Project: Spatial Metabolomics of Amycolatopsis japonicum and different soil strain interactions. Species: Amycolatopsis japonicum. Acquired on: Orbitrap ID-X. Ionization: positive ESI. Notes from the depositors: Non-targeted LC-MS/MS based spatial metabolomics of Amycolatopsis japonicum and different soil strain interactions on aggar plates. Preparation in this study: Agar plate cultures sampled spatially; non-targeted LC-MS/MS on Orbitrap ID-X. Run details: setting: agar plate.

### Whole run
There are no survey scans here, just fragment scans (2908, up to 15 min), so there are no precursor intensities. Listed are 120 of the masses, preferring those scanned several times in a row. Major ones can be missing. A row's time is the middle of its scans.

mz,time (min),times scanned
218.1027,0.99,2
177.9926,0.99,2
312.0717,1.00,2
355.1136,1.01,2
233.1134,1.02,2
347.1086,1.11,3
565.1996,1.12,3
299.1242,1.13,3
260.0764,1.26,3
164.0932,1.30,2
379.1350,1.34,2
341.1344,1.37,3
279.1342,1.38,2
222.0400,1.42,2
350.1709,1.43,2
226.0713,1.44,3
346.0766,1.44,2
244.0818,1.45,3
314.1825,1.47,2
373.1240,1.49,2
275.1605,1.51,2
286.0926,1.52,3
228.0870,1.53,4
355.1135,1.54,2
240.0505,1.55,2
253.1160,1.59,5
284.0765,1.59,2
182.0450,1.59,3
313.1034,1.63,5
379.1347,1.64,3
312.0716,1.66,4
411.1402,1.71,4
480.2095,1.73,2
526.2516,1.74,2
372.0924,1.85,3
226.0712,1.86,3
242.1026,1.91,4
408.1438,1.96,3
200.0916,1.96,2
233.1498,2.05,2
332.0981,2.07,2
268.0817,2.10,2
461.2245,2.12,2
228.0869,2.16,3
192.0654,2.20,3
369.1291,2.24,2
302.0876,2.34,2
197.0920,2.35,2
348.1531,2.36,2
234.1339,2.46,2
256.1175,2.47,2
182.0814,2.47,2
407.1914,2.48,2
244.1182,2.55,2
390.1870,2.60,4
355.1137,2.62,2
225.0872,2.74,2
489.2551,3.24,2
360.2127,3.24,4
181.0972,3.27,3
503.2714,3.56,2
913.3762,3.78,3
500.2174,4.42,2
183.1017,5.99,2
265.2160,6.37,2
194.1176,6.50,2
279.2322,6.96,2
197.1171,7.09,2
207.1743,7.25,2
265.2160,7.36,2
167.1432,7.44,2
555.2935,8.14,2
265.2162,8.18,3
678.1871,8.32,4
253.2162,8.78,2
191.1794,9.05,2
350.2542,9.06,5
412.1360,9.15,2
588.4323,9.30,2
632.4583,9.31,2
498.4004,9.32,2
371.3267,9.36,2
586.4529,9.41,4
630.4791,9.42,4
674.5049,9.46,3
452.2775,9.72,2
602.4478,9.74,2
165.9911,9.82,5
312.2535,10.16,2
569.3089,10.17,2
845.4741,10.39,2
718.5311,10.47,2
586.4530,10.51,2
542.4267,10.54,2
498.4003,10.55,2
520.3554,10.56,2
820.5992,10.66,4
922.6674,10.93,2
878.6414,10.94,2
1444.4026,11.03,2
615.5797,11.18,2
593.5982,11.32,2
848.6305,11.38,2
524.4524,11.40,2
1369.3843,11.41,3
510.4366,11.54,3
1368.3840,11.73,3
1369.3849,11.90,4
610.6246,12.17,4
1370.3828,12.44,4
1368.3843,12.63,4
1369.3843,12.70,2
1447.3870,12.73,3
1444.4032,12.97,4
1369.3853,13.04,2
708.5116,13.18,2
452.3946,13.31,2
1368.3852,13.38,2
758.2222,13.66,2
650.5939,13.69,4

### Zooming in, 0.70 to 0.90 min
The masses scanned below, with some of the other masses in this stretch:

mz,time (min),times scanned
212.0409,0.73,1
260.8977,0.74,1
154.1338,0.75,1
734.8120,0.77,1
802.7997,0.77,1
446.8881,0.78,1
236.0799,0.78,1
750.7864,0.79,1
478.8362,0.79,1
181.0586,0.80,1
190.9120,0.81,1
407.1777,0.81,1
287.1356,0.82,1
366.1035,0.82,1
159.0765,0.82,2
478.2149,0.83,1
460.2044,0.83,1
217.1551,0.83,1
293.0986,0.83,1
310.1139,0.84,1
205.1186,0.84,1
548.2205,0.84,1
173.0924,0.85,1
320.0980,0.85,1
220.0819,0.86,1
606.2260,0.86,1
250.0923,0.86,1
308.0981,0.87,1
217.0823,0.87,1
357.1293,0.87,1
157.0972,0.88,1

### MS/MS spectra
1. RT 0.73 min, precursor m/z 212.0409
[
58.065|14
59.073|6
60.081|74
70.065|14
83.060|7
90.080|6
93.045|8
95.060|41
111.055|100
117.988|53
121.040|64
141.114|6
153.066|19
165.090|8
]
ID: Small ions: 60.081 C3H10N+, 58.065 C3H8N+.

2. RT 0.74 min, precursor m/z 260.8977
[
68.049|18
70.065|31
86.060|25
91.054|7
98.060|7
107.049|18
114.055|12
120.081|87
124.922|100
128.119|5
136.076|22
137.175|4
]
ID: Unknown.

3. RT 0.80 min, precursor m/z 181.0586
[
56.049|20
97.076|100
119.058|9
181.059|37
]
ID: Composition C6H10N2NaO3+; not identified further. Another ion of the same compound would help confirm this. Estimated probability 0.97.
Peak formulas, by exact mass:
56.049 = C3H6N+
97.076 = C5H9N2+ (CHNaO3 lost)
119.058 = C5H8N2Na+ (CH2O3 lost)
181.059 = C6H10N2NaO3+ (precursor)

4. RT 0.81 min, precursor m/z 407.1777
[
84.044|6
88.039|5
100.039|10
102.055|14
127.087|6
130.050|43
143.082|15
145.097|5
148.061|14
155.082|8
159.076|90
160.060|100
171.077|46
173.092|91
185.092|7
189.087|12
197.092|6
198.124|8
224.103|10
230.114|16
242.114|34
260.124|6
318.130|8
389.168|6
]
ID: C15H27N4O9+; most likely C15H26N4O9 as [M+H]+. No structure assigned. Estimated probability 0.96. Class: Carboxylic acids and derivatives.
Possible structures for C15H26N4O9 [M+H]+ (probability):
CNC(=O)CN(CCN(CCN(CC(=O)O)CC(=O)O)CC(=O)O)CC(=O)O 11%
none of these 89%
Peak formulas, by exact mass:
84.044 = C4H6NO+
88.039 = C3H6NO2+
100.039 = C4H6NO2+
102.055 = C4H8NO2+
127.087 = C6H11N2O+
130.050 = C5H8NO3+
143.082 = C6H11N2O2+
145.097 = C6H13N2O2+
148.061 = C5H10NO4+
155.082 = C7H11N2O2+
159.076 = C6H11N2O3+
160.060 = C6H10NO4+
171.077 = C7H11N2O3+
173.092 = C7H13N2O3+
185.092 = C8H13N2O3+
189.087 = C7H13N2O4+
197.092 = C9H13N2O3+
198.124 = C9H16N3O2+
224.103 = C10H14N3O3+
230.114 = C9H16N3O4+
242.114 = C10H16N3O4+
260.124 = C10H18N3O5+
318.130 = C12H20N3O7+ (C3H7NO2 lost)
389.168 = C15H25N4O8+ (H2O lost)

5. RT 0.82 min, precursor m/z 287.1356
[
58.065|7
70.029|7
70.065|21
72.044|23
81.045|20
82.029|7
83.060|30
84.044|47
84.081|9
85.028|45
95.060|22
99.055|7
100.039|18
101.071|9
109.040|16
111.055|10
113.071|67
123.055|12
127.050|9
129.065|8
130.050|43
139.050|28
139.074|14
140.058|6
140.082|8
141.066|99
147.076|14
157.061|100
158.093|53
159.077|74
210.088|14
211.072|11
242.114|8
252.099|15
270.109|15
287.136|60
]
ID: Neutral losses: NH3 to 270.109, H2O + NH3 to 252.099, C5H7NO3 to 158.093. Small ions: 159.077 C6H11N2O3+, 157.061 C6H9N2O3+, 147.076 C5H11N2O3+, 141.066 C6H9N2O2+, 139.050 C6H7N2O2+, 130.050 C5H8NO3+, 129.065 C5H9N2O2+, 127.050 C5H7N2O2+, 123.055 C6H7N2O+, 113.071 C5H9N2O+, 111.055 C5H7N2O+, 109.040 C5H5N2O+, 101.071 C4H9N2O+, 100.039 C4H6NO2+, 99.055 C4H7N2O+, 95.060 C5H7N2+, 85.028 C4H5O2+, 84.081 C5H10N+, 84.044 C4H6NO+, 83.060 C4H7N2+, 82.029 C4H4NO+, 81.045 C4H5N2+, 72.044 C3H6NO+, 70.065 C4H8N+, 70.029 C3H4NO+, 58.065 C3H8N+. Often a marker: 84.044 (glutamate or glutamine fragment), 70.065 (proline immonium); isomers are possible.

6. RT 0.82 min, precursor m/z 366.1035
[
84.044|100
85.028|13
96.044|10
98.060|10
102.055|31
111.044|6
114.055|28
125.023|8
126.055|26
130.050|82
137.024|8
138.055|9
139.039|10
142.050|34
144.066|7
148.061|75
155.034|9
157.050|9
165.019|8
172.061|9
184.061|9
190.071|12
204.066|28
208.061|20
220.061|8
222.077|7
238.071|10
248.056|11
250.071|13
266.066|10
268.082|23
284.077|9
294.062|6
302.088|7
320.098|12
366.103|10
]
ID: Composition C13H20NO11+; not identified further. Estimated probability 0.99. Class: Carboxylic acids and derivatives.
Peak formulas, by exact mass:
84.044 = C4H6NO+
85.028 = C4H5O2+
96.044 = C5H6NO+
98.060 = C5H8NO+
102.055 = C4H8NO2+
111.044 = C6H7O2+
114.055 = C5H8NO2+
125.023 = C6H5O3+
126.055 = C6H8NO2+
130.050 = C5H8NO3+
137.024 = C7H5O3+
138.055 = C7H8NO2+
139.039 = C7H7O3+
142.050 = C6H8NO3+
144.066 = C6H10NO3+
148.061 = C5H10NO4+
155.034 = C7H7O4+
157.050 = C7H9O4+
165.019 = C8H5O4+
172.061 = C7H10NO4+
184.061 = C8H10NO4+
190.071 = C7H12NO5+
204.066 = C11H10NO3+
208.061 = C10H10NO4+
220.061 = C11H10NO4+
222.077 = C11H12NO4+
238.071 = C11H12NO5+
248.056 = C12H10NO5+
250.071 = C12H12NO5+
266.066 = C12H12NO6+
268.082 = C12H14NO6+
284.077 = C12H14NO7+
302.088 = C12H16NO8+ (CH2O2 + H2O lost)
320.098 = C12H18NO9+ (CH2O2 lost)
366.103 = C13H20NO11+ (precursor)

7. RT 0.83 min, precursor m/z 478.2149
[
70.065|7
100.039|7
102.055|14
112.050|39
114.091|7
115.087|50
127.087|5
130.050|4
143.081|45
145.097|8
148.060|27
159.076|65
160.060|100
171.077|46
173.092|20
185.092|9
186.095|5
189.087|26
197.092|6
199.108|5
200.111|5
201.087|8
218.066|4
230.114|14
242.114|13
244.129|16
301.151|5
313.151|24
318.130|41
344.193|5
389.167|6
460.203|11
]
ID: C18H32N5O10+; most likely C18H31N5O10 as [M+H]+. No structure assigned. Estimated probability 0.81.
Peak formulas, by exact mass:
70.065 = C4H8N+
100.039 = C4H6NO2+
102.055 = C4H8NO2+
112.050 = C4H6N3O+
114.091 = C6H12NO+
115.087 = C5H11N2O+
127.087 = C6H11N2O+
130.050 = C5H8NO3+
143.081 = C6H11N2O2+
145.097 = C6H13N2O2+
148.060 = C5H10NO4+
159.076 = C6H11N2O3+
160.060 = C6H10NO4+
171.077 = C7H11N2O3+
173.092 = C7H13N2O3+
185.092 = C8H13N2O3+
189.087 = C7H13N2O4+
197.092 = C9H13N2O3+
199.108 = C9H15N2O3+
201.087 = C8H13N2O4+
230.114 = C9H16N3O4+
242.114 = C10H16N3O4+
244.129 = C10H18N3O4+
301.151 = C12H21N4O5+
313.151 = C13H21N4O5+
318.130 = C12H20N3O7+
344.193 = C14H26N5O5+
389.167 = C15H25N4O8+ (C3H7NO2 lost)
460.203 = C18H30N5O9+ (H2O lost)

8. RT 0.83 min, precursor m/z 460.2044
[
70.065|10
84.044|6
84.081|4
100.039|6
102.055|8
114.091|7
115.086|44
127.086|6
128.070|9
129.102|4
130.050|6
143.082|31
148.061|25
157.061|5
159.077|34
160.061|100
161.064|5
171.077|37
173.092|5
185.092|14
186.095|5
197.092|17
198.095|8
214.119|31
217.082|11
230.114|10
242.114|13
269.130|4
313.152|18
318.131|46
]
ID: Appears at about the same time as scan 7, and the two masses fit one molecule, C18H31N5O10, as [M+H]+ there and [M+H-H2O]+ here. That would make the ion C18H30N5O9+.
Peak formulas, by exact mass:
70.065 = C4H8N+
84.044 = C4H6NO+
84.081 = C5H10N+
100.039 = C4H6NO2+
102.055 = C4H8NO2+
114.091 = C6H12NO+
115.086 = C5H11N2O+
127.086 = C6H11N2O+
128.070 = C6H10NO2+
129.102 = C6H13N2O+
130.050 = C5H8NO3+
143.082 = C6H11N2O2+
157.061 = C6H9N2O3+
159.077 = C6H11N2O3+
160.061 = C6H10NO4+
171.077 = C7H11N2O3+
173.092 = C7H13N2O3+
185.092 = C8H13N2O3+
197.092 = C9H13N2O3+
217.082 = C8H13N2O5+
242.114 = C10H16N3O4+

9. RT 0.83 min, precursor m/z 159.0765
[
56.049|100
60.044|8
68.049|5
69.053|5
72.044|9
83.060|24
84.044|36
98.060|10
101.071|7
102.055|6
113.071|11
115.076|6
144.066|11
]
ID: Composition C6H11N2O3+; not identified further. Estimated probability 0.99.
Peak formulas, by exact mass:
56.049 = C3H6N+
60.044 = C2H6NO+ (C4H5NO2 lost)
68.049 = C4H6N+ (C2H5NO3 lost)
72.044 = C3H6NO+ (C3H5NO2 lost)
83.060 = C4H7N2+ (C2H4O3 lost)
84.044 = C4H6NO+ (C2H5NO2 lost)
98.060 = C5H8NO+ (CH3NO2 lost)
101.071 = C4H9N2O+ (C2H2O2 lost)
102.055 = C4H8NO2+ (C2H3NO lost)
113.071 = C5H9N2O+ (CH2O2 lost)

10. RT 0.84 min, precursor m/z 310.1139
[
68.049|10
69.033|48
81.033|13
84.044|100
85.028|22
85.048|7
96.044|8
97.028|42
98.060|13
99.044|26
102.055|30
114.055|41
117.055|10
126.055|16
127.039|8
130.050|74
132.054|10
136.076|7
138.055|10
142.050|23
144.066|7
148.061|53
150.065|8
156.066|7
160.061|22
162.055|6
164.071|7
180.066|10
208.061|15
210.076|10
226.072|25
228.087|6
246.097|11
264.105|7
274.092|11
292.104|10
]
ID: C11H20NO9+; most likely C11H19NO9 as [M+H]+. No structure assigned. Estimated probability 0.99. Class: Carboxylic acids and derivatives.
Possible structures for C11H19NO9 [M+H]+ (probability):
O=C(O)CCC(NCC(=O)C(O)C(O)C(O)CO)C(=O)O 35%
none of these 65%
Peak formulas, by exact mass:
68.049 = C4H6N+
69.033 = C4H5O+
81.033 = C5H5O+
84.044 = C4H6NO+
85.028 = C4H5O2+
96.044 = C5H6NO+
97.028 = C5H5O2+
98.060 = C5H8NO+
99.044 = C5H7O2+
102.055 = C4H8NO2+
114.055 = C5H8NO2+
117.055 = C5H9O3+
126.055 = C6H8NO2+
127.039 = C6H7O3+
130.050 = C5H8NO3+
136.076 = C8H10NO+
138.055 = C7H8NO2+
142.050 = C6H8NO3+
144.066 = C6H10NO3+
148.061 = C5H10NO4+
156.066 = C7H10NO3+
160.061 = C6H10NO4+
162.055 = C9H8NO2+
164.071 = C9H10NO2+
180.066 = C9H10NO3+
208.061 = C10H10NO4+
210.076 = C10H12NO4+
228.087 = C10H14NO5+
246.097 = C10H16NO6+ (CH2O2 + H2O lost)
274.092 = C11H16NO7+ (2 H2O lost)

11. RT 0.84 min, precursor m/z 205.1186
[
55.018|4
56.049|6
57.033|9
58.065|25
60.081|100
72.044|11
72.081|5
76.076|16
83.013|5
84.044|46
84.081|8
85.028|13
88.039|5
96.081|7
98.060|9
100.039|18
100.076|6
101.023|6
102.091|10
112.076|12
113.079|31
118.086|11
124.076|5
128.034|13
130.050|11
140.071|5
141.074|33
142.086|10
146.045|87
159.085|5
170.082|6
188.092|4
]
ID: Composition C8H17N2O4+; not identified further. Estimated probability 0.95. Class: Carboxylic acids and derivatives.
Peak formulas, by exact mass:
55.018 = C3H3O+
56.049 = C3H6N+
57.033 = C3H5O+
58.065 = C3H8N+
60.081 = C3H10N+
72.044 = C3H6NO+
72.081 = C4H10N+
76.076 = C3H10NO+
83.013 = C4H3O2+
84.044 = C4H6NO+
84.081 = C5H10N+
85.028 = C4H5O2+
88.039 = C3H6NO2+
96.081 = C6H10N+
98.060 = C5H8NO+
100.039 = C4H6NO2+
100.076 = C5H10NO+
101.023 = C4H5O3+
102.091 = C5H12NO+
112.076 = C6H10NO+ (C2H7NO3 lost)
118.086 = C5H12NO2+ (C3H5NO2 lost)
124.076 = C7H10NO+
128.034 = C5H6NO3+
130.050 = C5H8NO3+ (C3H9NO lost)
140.071 = C7H10NO2+
142.086 = C7H12NO2+ (CH5NO2 lost)
146.045 = C5H8NO4+ (C3H9N lost)
170.082 = C8H12NO3+ (H2O + NH3 lost)
188.092 = C8H14NO4+ (NH3 lost)

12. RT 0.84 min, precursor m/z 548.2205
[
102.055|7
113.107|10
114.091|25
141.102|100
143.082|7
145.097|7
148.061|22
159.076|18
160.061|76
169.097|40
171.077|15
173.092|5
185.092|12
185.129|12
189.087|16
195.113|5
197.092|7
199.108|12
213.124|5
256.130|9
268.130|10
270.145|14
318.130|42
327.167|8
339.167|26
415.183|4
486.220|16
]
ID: C21H34N5O12+; most likely C21H33N5O12 as [M+H]+. No structure assigned. Estimated probability 0.77.
Peak formulas, by exact mass:
102.055 = C4H8NO2+
113.107 = C6H13N2+
114.091 = C6H12NO+
141.102 = C7H13N2O+
143.082 = C6H11N2O2+
145.097 = C6H13N2O2+
148.061 = C5H10NO4+
159.076 = C6H11N2O3+
160.061 = C6H10NO4+
169.097 = C8H13N2O2+
171.077 = C7H11N2O3+
173.092 = C7H13N2O3+
185.092 = C8H13N2O3+
185.129 = C9H17N2O2+
189.087 = C7H13N2O4+
195.113 = C10H15N2O2+
197.092 = C9H13N2O3+
199.108 = C9H15N2O3+
213.124 = C10H17N2O3+
256.130 = C11H18N3O4+
268.130 = C12H18N3O4+
270.145 = C12H20N3O4+
486.220 = C20H32N5O9+ (CH2O3 lost)

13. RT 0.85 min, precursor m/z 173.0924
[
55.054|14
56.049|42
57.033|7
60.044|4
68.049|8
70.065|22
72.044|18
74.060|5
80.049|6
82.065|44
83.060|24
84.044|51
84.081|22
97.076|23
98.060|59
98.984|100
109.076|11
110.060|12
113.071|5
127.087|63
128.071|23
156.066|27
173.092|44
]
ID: Composition C7H13N2O3+; not identified further. Estimated probability 0.98.
Peak formulas, by exact mass:
55.054 = C4H7+
56.049 = C3H6N+
57.033 = C3H5O+
60.044 = C2H6NO+
68.049 = C4H6N+
70.065 = C4H8N+
72.044 = C3H6NO+
74.060 = C3H8NO+ (C4H5NO2 lost)
80.049 = C5H6N+ (C2H7NO3 lost)
82.065 = C5H8N+ (C2H5NO3 lost)
83.060 = C4H7N2+ (C3H6O3 lost)
84.044 = C4H6NO+ (C3H7NO2 lost)
84.081 = C5H10N+ (C2H3NO3 lost)
97.076 = C5H9N2+ (C2H4O3 lost)
98.060 = C5H8NO+ (C2H5NO2 lost)
109.076 = C6H9N2+ (CH2O2 + H2O lost)
110.060 = C6H8NO+ (CH5NO2 lost)
113.071 = C5H9N2O+ (C2H4O2 lost)
127.087 = C6H11N2O+ (CH2O2 lost)
128.071 = C6H10NO2+ (CH3NO lost)
156.066 = C7H10NO3+ (NH3 lost)
173.092 = C7H13N2O3+ (precursor)

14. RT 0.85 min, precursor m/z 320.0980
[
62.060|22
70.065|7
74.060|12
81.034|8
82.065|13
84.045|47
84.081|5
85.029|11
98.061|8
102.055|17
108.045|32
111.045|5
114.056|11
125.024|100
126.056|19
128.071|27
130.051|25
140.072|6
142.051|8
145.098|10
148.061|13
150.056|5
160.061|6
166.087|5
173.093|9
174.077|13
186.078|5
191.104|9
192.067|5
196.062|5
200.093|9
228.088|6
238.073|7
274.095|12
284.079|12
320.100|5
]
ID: Tentative composition C12H18NO9+. Another ion of the same compound would help confirm this. Estimated probability 0.57.
Peak formulas, by exact mass:
62.060 = C2H8NO+
70.065 = C4H8N+
74.060 = C3H8NO+
81.034 = C5H5O+
82.065 = C5H8N+
84.045 = C4H6NO+
84.081 = C5H10N+
85.029 = C4H5O2+
98.061 = C5H8NO+
102.055 = C4H8NO2+
108.045 = C6H6NO+
111.045 = C6H7O2+
114.056 = C5H8NO2+
125.024 = C6H5O3+
126.056 = C6H8NO2+
128.071 = C6H10NO2+
130.051 = C5H8NO3+
320.100 = C12H18NO9+ (precursor)

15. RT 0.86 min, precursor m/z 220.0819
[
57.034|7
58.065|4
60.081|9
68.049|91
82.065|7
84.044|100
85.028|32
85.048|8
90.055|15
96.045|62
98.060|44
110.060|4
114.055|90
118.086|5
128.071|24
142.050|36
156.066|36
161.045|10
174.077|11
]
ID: C8H14NO6+; most likely C8H13NO6 as [M+H]+. No structure assigned. Estimated probability 1.00. Class: Carboxylic acids and derivatives.
Possible structures for C8H13NO6 [M+H]+ (probability):
2-[(2-methoxyacetyl)amino]pentanedioic acid, COCC(=O)NC(CCC(=O)O)C(=O)O 37%
none of these 63%
Peak formulas, by exact mass:
57.034 = C3H5O+
58.065 = C3H8N+
60.081 = C3H10N+
68.049 = C4H6N+
82.065 = C5H8N+
84.044 = C4H6NO+
85.028 = C4H5O2+
90.055 = C3H8NO2+
96.045 = C5H6NO+
98.060 = C5H8NO+
110.060 = C6H8NO+
114.055 = C5H8NO2+
118.086 = C5H12NO2+
128.071 = C6H10NO2+ (C2H4O4 lost)
142.050 = C6H8NO3+ (C2H6O3 lost)
156.066 = C7H10NO3+ (CH2O2 + H2O lost)
161.045 = C6H9O5+ (C2H5NO lost)
174.077 = C7H12NO4+ (CH2O2 lost)

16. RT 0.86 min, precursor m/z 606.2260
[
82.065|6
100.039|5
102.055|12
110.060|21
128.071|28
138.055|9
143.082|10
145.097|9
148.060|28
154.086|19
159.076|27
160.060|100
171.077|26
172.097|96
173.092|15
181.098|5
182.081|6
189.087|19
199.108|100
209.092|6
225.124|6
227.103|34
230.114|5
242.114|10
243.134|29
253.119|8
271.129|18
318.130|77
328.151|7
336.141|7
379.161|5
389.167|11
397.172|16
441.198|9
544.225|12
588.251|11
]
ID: Small ions: 173.092 C7H13N2O3+, 172.097 C8H14NO3+, 171.077 C7H11N2O3+, 160.060 C6H10NO4+, 159.076 C6H11N2O3+, 154.086 C8H12NO2+, 148.060 C5H10NO4+, 145.097 C6H13N2O2+, 143.082 C6H11N2O2+, 138.055 C7H8NO2+, 128.071 C6H10NO2+, 110.060 C6H8NO+, 102.055 C4H8NO2+, 100.039 C4H6NO2+, 82.065 C5H8N+. Ranked ion formulas (unconfirmed): C23H36N5O14+, score 0.10.

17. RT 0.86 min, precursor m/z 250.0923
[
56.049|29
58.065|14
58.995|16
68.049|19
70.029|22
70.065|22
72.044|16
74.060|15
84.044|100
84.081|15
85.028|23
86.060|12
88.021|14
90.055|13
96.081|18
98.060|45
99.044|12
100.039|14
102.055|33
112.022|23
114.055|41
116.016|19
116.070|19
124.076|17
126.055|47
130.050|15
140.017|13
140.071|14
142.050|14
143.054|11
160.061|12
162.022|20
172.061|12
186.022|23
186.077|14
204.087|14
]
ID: C9H16NO7+; most likely C9H15NO7 as [M+H]+. No structure assigned. Estimated probability 0.95.
Possible structures for C9H15NO7 [M+H]+ (probability):
CC(O)C(NC(CCC(=O)O)C(=O)O)C(=O)O 26%
CC(N=CC1(O)OCC(O)C(O)C1O)C(=O)O 4%
none of these 70%
Peak formulas, by exact mass:
56.049 = C3H6N+
58.065 = C3H8N+
68.049 = C4H6N+
70.029 = C3H4NO+
70.065 = C4H8N+
72.044 = C3H6NO+
74.060 = C3H8NO+
84.044 = C4H6NO+
84.081 = C5H10N+
85.028 = C4H5O2+
86.060 = C4H8NO+
90.055 = C3H8NO2+
96.081 = C6H10N+
98.060 = C5H8NO+
99.044 = C5H7O2+
100.039 = C4H6NO2+
102.055 = C4H8NO2+
114.055 = C5H8NO2+
116.070 = C5H10NO2+
124.076 = C7H10NO+
126.055 = C6H8NO2+
130.050 = C5H8NO3+
140.071 = C7H10NO2+
142.050 = C6H8NO3+
160.061 = C6H10NO4+ (C3H6O3 lost)
172.061 = C7H10NO4+ (C2H6O3 lost)
186.077 = C8H12NO4+ (CH2O2 + H2O lost)
204.087 = C8H14NO5+ (CH2O2 lost)

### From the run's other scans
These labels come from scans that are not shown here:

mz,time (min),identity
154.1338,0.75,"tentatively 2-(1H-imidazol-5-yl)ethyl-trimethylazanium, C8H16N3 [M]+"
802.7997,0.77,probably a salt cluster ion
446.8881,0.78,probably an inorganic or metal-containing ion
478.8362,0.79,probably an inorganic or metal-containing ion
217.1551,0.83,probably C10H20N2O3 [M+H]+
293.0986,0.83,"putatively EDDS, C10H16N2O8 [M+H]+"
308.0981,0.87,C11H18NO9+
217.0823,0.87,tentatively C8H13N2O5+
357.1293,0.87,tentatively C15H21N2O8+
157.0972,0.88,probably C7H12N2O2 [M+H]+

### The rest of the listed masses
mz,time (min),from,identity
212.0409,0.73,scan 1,not assigned
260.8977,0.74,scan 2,not assigned
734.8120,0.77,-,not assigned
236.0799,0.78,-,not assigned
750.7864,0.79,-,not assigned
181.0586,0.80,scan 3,probably C6H10N2NaO3+
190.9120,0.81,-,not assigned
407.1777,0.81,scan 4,probably C15H26N4O9 [M+H]+
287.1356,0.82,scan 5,not assigned
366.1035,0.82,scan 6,C13H20NO11+
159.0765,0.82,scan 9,C6H11N2O3+
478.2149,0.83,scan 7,probably C18H31N5O10 [M+H]+
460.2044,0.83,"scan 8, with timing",probably [M+H-H2O]+ of the molecule that gives 478.2149 (C18H31N5O10)
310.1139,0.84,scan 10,probably C11H19NO9 [M+H]+
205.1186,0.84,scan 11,C8H17N2O4+
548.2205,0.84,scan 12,probably C21H33N5O12 [M+H]+
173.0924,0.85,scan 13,C7H13N2O3+
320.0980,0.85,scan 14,tentatively C12H18NO9+
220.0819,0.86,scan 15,probably C8H13NO6 [M+H]+
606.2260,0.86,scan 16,not assigned
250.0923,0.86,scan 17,probably C9H15NO7 [M+H]+

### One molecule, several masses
- At 0.83 min, 2 masses probably come from one molecule, C18H31N5O10: 478.2149 [M+H]+ and 460.2044 [M+H-H2O]+.